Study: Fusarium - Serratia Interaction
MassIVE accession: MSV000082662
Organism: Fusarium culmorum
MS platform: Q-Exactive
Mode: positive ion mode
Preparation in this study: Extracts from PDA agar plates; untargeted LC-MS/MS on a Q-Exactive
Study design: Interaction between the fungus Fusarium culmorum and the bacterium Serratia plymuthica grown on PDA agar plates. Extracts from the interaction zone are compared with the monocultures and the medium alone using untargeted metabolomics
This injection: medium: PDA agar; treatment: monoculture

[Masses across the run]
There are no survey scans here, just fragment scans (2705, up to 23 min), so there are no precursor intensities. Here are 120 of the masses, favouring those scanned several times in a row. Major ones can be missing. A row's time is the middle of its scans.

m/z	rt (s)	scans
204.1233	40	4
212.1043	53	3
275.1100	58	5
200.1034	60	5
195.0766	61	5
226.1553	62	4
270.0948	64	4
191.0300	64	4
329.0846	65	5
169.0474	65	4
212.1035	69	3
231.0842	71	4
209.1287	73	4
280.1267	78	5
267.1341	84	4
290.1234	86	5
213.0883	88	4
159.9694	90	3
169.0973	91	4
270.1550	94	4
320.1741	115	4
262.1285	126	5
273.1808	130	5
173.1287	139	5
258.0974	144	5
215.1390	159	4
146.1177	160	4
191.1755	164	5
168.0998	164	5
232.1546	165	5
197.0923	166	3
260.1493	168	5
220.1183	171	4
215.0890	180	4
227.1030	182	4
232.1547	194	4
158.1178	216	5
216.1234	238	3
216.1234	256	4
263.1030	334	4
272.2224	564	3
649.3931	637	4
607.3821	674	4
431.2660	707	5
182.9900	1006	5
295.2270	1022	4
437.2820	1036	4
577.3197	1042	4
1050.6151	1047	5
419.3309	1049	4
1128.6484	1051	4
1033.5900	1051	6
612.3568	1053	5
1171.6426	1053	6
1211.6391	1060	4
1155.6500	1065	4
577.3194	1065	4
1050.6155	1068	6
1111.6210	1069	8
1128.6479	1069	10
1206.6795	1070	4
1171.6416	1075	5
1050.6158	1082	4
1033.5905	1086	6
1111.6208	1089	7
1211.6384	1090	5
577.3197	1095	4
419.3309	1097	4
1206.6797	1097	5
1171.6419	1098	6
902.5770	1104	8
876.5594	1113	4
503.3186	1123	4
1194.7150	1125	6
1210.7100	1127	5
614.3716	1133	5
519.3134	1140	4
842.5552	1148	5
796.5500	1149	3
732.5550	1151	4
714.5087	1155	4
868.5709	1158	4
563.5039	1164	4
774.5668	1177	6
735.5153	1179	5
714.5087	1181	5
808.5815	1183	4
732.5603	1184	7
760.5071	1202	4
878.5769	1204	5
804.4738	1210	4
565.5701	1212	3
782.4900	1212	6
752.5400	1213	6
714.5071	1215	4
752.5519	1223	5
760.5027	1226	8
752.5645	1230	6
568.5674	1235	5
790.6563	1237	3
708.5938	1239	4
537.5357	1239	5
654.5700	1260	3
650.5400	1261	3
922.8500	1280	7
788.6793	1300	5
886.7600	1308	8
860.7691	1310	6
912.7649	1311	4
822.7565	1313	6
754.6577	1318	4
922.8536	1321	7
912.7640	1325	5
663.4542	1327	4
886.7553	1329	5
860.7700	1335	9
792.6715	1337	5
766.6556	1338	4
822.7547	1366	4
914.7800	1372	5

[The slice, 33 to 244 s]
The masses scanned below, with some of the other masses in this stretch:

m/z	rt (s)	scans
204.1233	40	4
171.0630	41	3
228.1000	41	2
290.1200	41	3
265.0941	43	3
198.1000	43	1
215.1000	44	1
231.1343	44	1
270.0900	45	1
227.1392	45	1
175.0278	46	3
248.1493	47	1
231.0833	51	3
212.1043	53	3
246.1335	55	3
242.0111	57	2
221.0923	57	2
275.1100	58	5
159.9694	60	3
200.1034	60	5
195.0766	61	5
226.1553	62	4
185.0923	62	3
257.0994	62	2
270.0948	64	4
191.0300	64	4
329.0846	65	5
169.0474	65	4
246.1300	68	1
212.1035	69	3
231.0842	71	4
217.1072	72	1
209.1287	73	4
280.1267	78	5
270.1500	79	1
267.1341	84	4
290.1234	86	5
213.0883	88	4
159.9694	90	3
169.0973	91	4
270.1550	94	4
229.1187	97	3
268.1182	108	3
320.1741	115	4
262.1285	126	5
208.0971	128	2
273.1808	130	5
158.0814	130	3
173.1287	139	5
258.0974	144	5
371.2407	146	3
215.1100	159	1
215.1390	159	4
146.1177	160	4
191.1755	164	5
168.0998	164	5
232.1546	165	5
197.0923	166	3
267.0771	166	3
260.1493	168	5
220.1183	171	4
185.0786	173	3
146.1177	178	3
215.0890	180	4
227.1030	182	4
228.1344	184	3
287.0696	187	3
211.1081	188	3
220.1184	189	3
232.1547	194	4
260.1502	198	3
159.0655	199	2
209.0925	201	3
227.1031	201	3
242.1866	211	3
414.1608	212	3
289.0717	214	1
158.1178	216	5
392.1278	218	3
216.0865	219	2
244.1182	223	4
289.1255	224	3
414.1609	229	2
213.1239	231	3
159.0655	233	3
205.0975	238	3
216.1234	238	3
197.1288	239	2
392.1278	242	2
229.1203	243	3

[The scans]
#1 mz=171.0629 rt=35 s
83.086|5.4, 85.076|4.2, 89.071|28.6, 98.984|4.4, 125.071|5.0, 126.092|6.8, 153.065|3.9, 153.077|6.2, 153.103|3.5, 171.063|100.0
By mass alone: 125.071 C6H9N2O+, 89.071 C3H9N2O+. Formula: undetermined. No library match.

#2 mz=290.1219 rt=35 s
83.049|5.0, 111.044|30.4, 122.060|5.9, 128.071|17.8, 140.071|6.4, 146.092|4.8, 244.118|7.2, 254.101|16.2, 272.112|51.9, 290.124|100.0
Ion formula probably C12H20NO7+.
Peak formulas, by exact mass: 83.049 = C5H7O+ | 111.044 = C6H7O2+ | 122.060 = C7H8NO+ | 128.071 = C6H10NO2+ | 140.071 = C7H10NO2+ | 244.118 = C11H18NO5+ (loss of CH2O2) | 254.101 = C12H16NO5+ (loss of 2 H2O) | 272.112 = C12H18NO6+ (loss of H2O) | 290.124 = precursor

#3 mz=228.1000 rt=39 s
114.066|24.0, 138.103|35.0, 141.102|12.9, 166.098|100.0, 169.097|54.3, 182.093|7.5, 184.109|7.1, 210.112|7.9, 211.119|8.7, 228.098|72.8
C9H14N3O4+; most likely C9H13N3O4 as [M+H]+. No structure assigned.
Peak formulas, by exact mass: 114.066 = C4H8N3O+ | 138.103 = C7H12N3+ (loss of C2H2O4) | 141.102 = C7H13N2O+ (loss of C2HNO3) | 166.098 = C8H12N3O+ (loss of CH2O3) | 169.097 = C8H13N2O2+ (loss of CHNO2) | 182.093 = C8H12N3O2+ (loss of CH2O2) | 184.109 = C8H14N3O2+ (loss of CO2) | 228.098 = precursor

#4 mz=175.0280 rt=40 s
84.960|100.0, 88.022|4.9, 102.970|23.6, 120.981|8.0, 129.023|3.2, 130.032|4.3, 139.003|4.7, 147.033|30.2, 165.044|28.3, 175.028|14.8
Likely calcium adduct ion: CaC5H11O4+.

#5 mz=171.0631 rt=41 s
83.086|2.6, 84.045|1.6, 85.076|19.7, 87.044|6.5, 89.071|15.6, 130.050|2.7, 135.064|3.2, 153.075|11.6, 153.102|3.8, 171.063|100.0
Ion formula probably C6H12NaO4+. The call may need more than this one scan.

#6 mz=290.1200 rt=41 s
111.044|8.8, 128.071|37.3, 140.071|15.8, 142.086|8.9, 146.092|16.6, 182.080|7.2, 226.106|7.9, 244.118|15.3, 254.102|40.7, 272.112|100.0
By mass alone: 128.071 C6H10NO2+, 111.044 C6H7O2+. Formula: undetermined. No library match.

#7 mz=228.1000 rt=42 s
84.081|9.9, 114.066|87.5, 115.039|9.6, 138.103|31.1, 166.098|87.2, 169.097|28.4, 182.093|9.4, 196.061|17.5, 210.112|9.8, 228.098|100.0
C9H14N3O4+; most likely C9H13N3O4 as [M+H]+. No structure assigned.
Peak formulas, by exact mass: 84.081 = C5H10N+ | 114.066 = C4H8N3O+ | 115.039 = C5H7O3+ | 138.103 = C7H12N3+ (loss of C2H2O4) | 166.098 = C8H12N3O+ (loss of CH2O3) | 169.097 = C8H13N2O2+ (loss of CHNO2) | 182.093 = C8H12N3O2+ (loss of CH2O2) | 228.098 = precursor

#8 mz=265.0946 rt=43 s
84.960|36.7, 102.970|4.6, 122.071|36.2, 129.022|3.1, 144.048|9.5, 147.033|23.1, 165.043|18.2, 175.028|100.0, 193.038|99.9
Ion formula probably C11H18KN2O3+. This ion alone may not settle the call.
Peak formulas, by exact mass: 102.970 = C3KN2+ | 147.033 = C6H8KN2+ | 165.043 = C6H10KN2O+ | 175.028 = C7H8KN2O+ (loss of C4H10O2) | 193.038 = C7H10KN2O2+ (loss of C4H8O)

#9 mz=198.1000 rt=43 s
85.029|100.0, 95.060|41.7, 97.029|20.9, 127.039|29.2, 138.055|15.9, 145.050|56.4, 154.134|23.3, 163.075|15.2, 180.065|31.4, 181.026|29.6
By mass alone: 95.060 C5H7N2+. Formula: undetermined. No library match.

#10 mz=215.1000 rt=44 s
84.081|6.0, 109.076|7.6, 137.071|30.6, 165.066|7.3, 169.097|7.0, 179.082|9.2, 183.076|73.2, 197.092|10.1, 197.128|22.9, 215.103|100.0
C9H15N2O4+; most likely C9H14N2O4 as [M+H]+. No structure assigned.
Peak formulas, by exact mass: 84.081 = C5H10N+ | 109.076 = C6H9N2+ | 137.071 = C7H9N2O+ (loss of C2H6O3) | 165.066 = C8H9N2O2+ | 169.097 = C8H13N2O2+ (loss of CH2O2) | 179.082 = C9H11N2O2+ (loss of 2 H2O) | 183.076 = C8H11N2O3+ (loss of CH4O) | 197.092 = C9H13N2O3+ (loss of H2O) | 215.103 = precursor

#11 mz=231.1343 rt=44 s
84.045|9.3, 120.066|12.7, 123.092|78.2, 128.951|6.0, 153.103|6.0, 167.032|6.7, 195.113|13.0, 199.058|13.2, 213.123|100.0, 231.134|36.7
C10H19N2O4+; most likely C10H18N2O4 as [M+H]+. No structure assigned.
Peak formulas, by exact mass: 84.045 = C4H6NO+ | 120.066 = C4H10NO3+ | 123.092 = C7H11N2+ | 153.103 = C8H13N2O+ (loss of C2H6O3) | 195.113 = C10H15N2O2+ (loss of 2 H2O) | 213.123 = C10H17N2O3+ (loss of H2O) | 231.134 = precursor

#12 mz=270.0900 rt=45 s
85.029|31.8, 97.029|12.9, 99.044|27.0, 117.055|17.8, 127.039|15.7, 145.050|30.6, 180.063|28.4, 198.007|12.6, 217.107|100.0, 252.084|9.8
By mass alone: 117.055 C5H9O3+, 99.044 C5H7O2+, 97.029 C5H5O2+, 85.029 C4H5O2+. Formula: undetermined. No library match.

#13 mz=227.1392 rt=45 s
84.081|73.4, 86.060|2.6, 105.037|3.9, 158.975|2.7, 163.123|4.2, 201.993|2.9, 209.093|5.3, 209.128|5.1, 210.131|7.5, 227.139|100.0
C11H19N2O3+; most likely C11H18N2O3 as [M+H]+. No structure assigned. Likely class: Carboxylic acids and derivatives.
Peak formulas, by exact mass: 84.081 = C5H10N+ | 163.123 = C10H15N2+ (loss of CH2O2 + H2O) | 209.128 = C11H17N2O2+ (loss of H2O) | 227.139 = precursor

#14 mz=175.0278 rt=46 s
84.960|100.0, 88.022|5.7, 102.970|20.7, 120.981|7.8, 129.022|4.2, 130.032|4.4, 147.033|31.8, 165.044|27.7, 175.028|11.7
Likely calcium adduct ion: CaC5H11O4+.

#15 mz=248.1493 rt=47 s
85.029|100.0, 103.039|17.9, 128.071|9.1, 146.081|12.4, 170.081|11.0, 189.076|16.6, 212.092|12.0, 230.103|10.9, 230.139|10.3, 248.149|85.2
Lipid: CAR 4:0;O (C11H21NO5, [M+H]+). The places of the oxygens and of any double bond are not determined.
Peak formulas, by exact mass: 85.029 = C4H5O2+ | 103.039 = C4H7O3+ | 128.071 = C6H10NO2+ | 146.081 = C6H12NO3+ | 170.081 = C8H12NO3+ | 189.076 = C8H13O5+ (loss of C3H9N) | 230.139 = C11H20NO4+ (loss of H2O) | 248.149 = precursor

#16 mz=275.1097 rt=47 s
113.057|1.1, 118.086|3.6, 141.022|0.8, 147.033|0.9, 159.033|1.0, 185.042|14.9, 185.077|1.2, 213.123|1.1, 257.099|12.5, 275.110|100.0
Precursor loses H2O to 257.099. By mass alone: 118.086 C5H12NO2+. Formula: undetermined. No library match.

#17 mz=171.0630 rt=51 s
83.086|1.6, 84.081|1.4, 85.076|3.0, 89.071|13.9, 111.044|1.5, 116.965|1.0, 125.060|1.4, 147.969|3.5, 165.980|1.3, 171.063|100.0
By mass alone: 89.071 C3H9N2O+. Formula: undetermined. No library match.

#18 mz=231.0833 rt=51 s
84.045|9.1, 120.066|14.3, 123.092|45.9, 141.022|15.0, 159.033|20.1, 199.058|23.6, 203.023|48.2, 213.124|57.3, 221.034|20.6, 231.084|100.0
Ion formula probably C8H16NaO6+. This ion alone may not settle the call. Much of the strong signal is not assigned to this ion.

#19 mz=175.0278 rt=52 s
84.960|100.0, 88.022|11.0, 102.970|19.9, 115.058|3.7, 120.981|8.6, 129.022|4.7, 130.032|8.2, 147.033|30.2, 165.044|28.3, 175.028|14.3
Likely calcium adduct ion: CaC5H11O4+.

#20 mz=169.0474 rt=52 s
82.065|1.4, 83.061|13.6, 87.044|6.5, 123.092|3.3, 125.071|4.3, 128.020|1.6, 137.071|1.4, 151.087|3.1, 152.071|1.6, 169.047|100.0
Ion formula probably C6H10NaO4+. This scan alone may not settle the call.

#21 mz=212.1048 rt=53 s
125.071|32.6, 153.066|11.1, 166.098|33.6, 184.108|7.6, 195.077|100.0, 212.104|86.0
C9H14N3O3+; most likely C9H13N3O3 as [M+H]+. No structure assigned. Likely class: Carboxylic acids and derivatives.
Peak formulas, by exact mass: 125.071 = C6H9N2O+ (loss of C3H5NO2) | 153.066 = C7H9N2O2+ (loss of C2H5NO) | 166.098 = C8H12N3O+ (loss of CH2O2) | 184.108 = C8H14N3O2+ (loss of CO) | 195.077 = C9H11N2O3+ (loss of NH3) | 212.104 = precursor

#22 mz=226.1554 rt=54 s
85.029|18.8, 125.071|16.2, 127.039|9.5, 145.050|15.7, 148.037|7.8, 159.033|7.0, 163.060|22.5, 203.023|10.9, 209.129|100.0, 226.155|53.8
Ion formula probably C11H20N3O2+.
Peak formulas, by exact mass: 85.029 = C4H5O2+ | 125.071 = C6H9N2O+ | 209.129 = C11H17N2O2+ (loss of NH3) | 226.155 = precursor
Possible structures for C11H19N3O2 [M+H]+ (probability): 0.24 NCCCCC1NC(=O)C2CCCN2C1=O | 0.76 not listed

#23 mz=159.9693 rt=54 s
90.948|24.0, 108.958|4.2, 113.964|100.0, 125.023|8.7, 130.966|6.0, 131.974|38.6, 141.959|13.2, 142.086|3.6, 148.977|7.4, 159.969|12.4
Reads as inorganic or metal-containing ion.

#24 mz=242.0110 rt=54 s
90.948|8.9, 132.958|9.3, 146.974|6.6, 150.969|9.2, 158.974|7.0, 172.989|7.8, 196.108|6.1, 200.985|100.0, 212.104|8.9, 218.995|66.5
Reads as inorganic or metal-containing ion.

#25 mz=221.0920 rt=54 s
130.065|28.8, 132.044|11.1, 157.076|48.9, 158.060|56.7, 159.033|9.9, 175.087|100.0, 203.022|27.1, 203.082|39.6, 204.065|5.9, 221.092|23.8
Tentatively Oxindolylalanine, NC(CC1C(=O)Nc2ccccc21)C(=O)O (C11H12N2O3, [M+H]+).
Peak formulas, by exact mass: 130.065 = C9H8N+ (loss of C2H5NO3) | 132.044 = C8H6NO+ (loss of C3H7NO2) | 157.076 = C10H9N2+ (loss of CH2O2 + H2O) | 158.060 = C10H8NO+ (loss of CH5NO2) | 175.087 = C10H11N2O+ (loss of CH2O2) | 203.082 = C11H11N2O2+ (loss of H2O) | 204.065 = C11H10NO3+ (loss of NH3) | 221.092 = precursor
Possible structures for C11H12N2O3 [M+H]+ (probability): 0.62 Oxindolylalanine, NC(CC1C(=O)Nc2ccccc21)C(=O)O | 0.04 O=C(O)C1CC2c3ccccc3NOC2N1 | 0.04 2-(3-amino-2-oxo-3,4-dihydro-1H-quinolin-4-yl)acetic acid, NC1C(=O)Nc2ccccc2C1CC(=O)O | 0.03 O=C(O)C1CC2(O)c3ccccc3NC2N1 | 0.27 not listed

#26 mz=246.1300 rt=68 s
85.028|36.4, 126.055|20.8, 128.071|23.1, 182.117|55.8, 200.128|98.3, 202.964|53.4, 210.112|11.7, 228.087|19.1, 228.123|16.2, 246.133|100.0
Formula: undetermined. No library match.

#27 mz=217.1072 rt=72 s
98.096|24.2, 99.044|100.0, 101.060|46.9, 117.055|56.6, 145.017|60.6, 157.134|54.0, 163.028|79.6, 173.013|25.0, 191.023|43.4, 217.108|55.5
By mass alone: 117.055 C5H9O3+, 101.060 C5H9O2+, 99.044 C5H7O2+, 98.096 C6H12N+. Formula: undetermined. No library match.

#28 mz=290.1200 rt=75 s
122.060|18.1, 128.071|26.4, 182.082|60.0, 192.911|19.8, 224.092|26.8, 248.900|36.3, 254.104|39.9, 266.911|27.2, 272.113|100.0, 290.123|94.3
By mass alone: 128.071 C6H10NO2+, 122.060 C7H8NO+. Formula: undetermined. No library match.

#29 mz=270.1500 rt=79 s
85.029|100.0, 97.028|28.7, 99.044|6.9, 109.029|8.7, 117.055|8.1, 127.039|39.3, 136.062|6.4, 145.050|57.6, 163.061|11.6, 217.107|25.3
By mass alone: 109.029 C6H5O2+, 99.044 C5H7O2+, 97.028 C5H5O2+, 85.029 C4H5O2+. Formula: undetermined. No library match.

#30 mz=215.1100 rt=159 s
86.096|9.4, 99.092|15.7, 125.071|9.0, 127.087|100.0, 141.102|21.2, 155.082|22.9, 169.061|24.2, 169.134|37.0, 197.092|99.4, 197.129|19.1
By mass alone: 169.134 C9H17N2O+. Formula: undetermined. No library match.

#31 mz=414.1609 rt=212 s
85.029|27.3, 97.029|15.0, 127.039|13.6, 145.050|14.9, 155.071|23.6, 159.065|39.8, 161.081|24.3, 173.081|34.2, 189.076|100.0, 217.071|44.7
By mass alone: 155.071 C8H11O3+, 97.029 C5H5O2+, 85.029 C4H5O2+. Formula: undetermined. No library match.

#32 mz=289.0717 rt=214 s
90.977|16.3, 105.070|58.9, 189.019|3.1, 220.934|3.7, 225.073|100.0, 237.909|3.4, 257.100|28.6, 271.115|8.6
By mass alone: 105.070 C8H9+. Candidate ion formulas, none certain: C16H17OS2+ 0.49; C10H18NaO6S+ 0.20. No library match.

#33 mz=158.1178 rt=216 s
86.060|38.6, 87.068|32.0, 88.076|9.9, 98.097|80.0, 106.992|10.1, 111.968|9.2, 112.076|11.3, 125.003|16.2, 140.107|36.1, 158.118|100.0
C8H16NO2+; most likely C8H15NO2 as [M+H]+. No structure assigned.
Peak formulas, by exact mass: 86.060 = C4H8NO+ (loss of C4H8O) | 88.076 = C4H10NO+ (loss of C4H6O) | 98.097 = C6H12N+ (loss of C2H4O2) | 112.076 = C6H10NO+ (loss of C2H6O) | 140.107 = C8H14NO+ (loss of H2O) | 158.118 = precursor

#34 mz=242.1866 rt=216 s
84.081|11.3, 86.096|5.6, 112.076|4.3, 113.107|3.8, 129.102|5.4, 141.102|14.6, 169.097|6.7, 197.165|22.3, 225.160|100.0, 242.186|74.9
C12H24N3O2+; most likely C12H23N3O2 as [M+H]+. No structure assigned.
Peak formulas, by exact mass: 84.081 = C5H10N+ | 86.096 = C5H12N+ | 112.076 = C6H10NO+ | 129.102 = C6H13N2O+ | 141.102 = C7H13N2O+ | 169.097 = C8H13N2O2+ (loss of C4H11N) | 197.165 = C11H21N2O+ (loss of CH3NO) | 225.160 = C12H21N2O2+ (loss of NH3) | 242.186 = precursor
Possible structures for C12H23N3O2 [M+H]+ (probability): 0.40 3-(4-aminobutyl)-6-(2-methylpropyl)piperazine-2,5-dione, CC(C)CC1NC(=O)C(CCCCN)NC1=O | 0.10 3-(4-aminobutyl)-6-[(2S)-butan-2-yl]piperazine-2,5-dione, CCC(C)C1NC(=O)C(CCCCN)NC1=O (in silico) | 0.50 not listed

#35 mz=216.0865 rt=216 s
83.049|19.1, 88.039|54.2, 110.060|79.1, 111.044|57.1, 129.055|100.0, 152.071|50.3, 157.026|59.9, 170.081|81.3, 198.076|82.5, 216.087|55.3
C9H14NO5+; most likely C9H13NO5 as [M+H]+. No structure assigned.
Peak formulas, by exact mass: 83.049 = C5H7O+ | 88.039 = C3H6NO2+ | 110.060 = C6H8NO+ | 111.044 = C6H7O2+ | 129.055 = C6H9O3+ (loss of C3H5NO2) | 152.071 = C8H10NO2+ (loss of CH2O2 + H2O) | 170.081 = C8H12NO3+ (loss of CH2O2) | 198.076 = C9H12NO4+ (loss of H2O) | 216.087 = precursor

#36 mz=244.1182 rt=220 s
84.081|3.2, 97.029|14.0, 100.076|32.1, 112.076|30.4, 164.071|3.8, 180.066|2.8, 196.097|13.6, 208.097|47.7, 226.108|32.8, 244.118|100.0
Composition C11H18NO5+; not identified further. Likely class: Organooxygen compounds.
Peak formulas, by exact mass: 84.081 = C5H10N+ | 97.029 = C5H5O2+ | 100.076 = C5H10NO+ | 112.076 = C6H10NO+ | 164.071 = C9H10NO2+ | 180.066 = C9H10NO3+ | 196.097 = C10H14NO3+ (loss of CH4O2) | 208.097 = C11H14NO3+ (loss of 2 H2O) | 226.108 = C11H16NO4+ (loss of H2O) | 244.118 = precursor
Possible structures for C11H19NO6 [M+H-H2O]+ (probability): 0.09 O=C1CCCCN1CC1(O)OC(CO)C(O)C1O (in silico) | 0.04 O=C1CCCCN1CC1(O)OCC(O)C(O)C1O (in silico) | 0.87 not listed

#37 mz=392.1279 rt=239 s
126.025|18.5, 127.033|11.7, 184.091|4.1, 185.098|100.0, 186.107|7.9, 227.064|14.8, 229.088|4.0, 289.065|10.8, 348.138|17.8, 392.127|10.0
Precursor loses CO2 to 348.138. Candidate ion formulas, none certain: C18H22N3O5S+ 0.88. Top candidate: [M+H]+ of C18H21N3O5S. Assuming C18H22N3O5S+: assigned ions: 348.138 C17H22N3O3S+, 289.065 C14H13N2O3S+, 227.064 C13H11N2S+, 186.107 C8H16N3S+, 184.091 C8H14N3S+, 127.033 C5H7N2S+. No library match.

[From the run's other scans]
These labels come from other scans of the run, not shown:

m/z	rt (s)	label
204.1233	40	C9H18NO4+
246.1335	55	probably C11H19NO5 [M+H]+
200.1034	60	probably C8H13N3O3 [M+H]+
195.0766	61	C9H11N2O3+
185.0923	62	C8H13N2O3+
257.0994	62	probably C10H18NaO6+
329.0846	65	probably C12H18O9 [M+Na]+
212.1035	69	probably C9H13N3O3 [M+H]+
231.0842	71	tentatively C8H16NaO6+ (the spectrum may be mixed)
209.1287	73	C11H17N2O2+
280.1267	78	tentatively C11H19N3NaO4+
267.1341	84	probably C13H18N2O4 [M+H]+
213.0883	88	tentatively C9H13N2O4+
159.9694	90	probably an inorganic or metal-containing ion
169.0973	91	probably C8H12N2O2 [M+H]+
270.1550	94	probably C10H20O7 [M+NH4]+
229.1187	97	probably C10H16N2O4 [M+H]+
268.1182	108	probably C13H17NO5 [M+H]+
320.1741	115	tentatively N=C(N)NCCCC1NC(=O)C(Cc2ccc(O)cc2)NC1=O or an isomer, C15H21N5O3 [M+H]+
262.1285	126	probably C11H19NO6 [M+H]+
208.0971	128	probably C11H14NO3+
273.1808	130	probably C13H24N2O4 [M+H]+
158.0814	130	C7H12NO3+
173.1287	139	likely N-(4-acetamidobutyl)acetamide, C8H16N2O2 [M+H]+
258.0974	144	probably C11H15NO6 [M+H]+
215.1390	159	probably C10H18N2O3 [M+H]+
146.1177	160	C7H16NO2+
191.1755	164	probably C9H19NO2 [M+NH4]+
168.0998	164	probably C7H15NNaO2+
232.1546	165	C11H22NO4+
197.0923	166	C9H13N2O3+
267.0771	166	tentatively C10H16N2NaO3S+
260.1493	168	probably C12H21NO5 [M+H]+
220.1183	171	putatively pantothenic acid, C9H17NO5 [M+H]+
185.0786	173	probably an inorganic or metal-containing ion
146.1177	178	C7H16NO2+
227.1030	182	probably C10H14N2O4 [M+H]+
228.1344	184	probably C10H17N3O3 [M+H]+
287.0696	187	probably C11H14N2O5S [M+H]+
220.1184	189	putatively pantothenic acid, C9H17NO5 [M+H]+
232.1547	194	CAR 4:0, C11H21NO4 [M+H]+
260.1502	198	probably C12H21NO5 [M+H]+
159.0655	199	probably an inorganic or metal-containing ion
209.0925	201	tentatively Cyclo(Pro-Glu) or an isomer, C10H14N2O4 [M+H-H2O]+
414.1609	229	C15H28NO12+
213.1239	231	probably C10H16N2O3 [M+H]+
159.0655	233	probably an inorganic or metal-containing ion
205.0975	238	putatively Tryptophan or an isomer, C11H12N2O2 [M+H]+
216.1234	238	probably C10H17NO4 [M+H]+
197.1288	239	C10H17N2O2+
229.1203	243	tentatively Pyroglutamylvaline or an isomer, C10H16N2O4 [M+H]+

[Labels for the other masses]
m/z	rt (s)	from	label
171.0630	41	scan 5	tentatively C6H12NaO4+
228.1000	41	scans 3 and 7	probably C9H13N3O4 [M+H]+
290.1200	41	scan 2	tentatively C12H20NO7+
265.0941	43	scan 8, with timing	probably [M+K]+ of the molecule that gives 227.1392 (C11H18N2O3)
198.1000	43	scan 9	unlabelled
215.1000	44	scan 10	probably C9H14N2O4 [M+H]+
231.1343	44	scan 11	probably C10H18N2O4 [M+H]+
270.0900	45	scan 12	unlabelled
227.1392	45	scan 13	probably C11H18N2O3 [M+H]+
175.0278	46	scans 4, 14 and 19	probably a calcium adduct ion
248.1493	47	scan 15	CAR 4:0;O, C11H21NO5 [M+H]+
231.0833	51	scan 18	tentatively C8H16NaO6+ (the spectrum may be mixed)
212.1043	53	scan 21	probably C9H13N3O3 [M+H]+
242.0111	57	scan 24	probably an inorganic or metal-containing ion
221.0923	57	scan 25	tentatively Oxindolylalanine, C11H12N2O3 [M+H]+
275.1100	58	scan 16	unlabelled
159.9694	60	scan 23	probably an inorganic or metal-containing ion
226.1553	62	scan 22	tentatively C11H20N3O2+
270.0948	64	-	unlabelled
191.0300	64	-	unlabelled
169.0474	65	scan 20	tentatively C6H10NaO4+
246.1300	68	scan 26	unlabelled
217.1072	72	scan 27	unlabelled
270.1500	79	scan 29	unlabelled
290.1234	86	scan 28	unlabelled
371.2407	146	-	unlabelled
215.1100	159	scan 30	unlabelled
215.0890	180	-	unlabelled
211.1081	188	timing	probably [M+H-NH3]+ of the molecule that gives 228.1344 (C10H17N3O3)
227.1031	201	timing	probably [M+H]+ of the molecule that gives 209.0925 (tentatively Cyclo(Pro-Glu) or an isomer)
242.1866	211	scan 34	probably C12H23N3O2 [M+H]+
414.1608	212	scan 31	unlabelled
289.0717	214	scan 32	unlabelled
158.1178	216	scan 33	probably C8H15NO2 [M+H]+
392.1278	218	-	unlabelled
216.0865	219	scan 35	probably C9H13NO5 [M+H]+
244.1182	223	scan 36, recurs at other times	C11H18NO5+ (perhaps background, or a peak's tail)
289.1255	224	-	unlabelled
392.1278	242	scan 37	unlabelled

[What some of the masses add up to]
- At 45 s, 2 masses probably come from one molecule, C11H18N2O3: 227.1392 [M+H]+ and 265.0941 [M+K]+.
- At 184 s, 2 masses probably come from one molecule, C10H17N3O3: 228.1344 [M+H]+ and 211.1081 [M+H-NH3]+.
- At 201 s, 2 masses probably come from one molecule, tentatively Cyclo(Pro-Glu) or an isomer (C10H14N2O4): 209.0925 [M+H-H2O]+ and 227.1031 [M+H]+.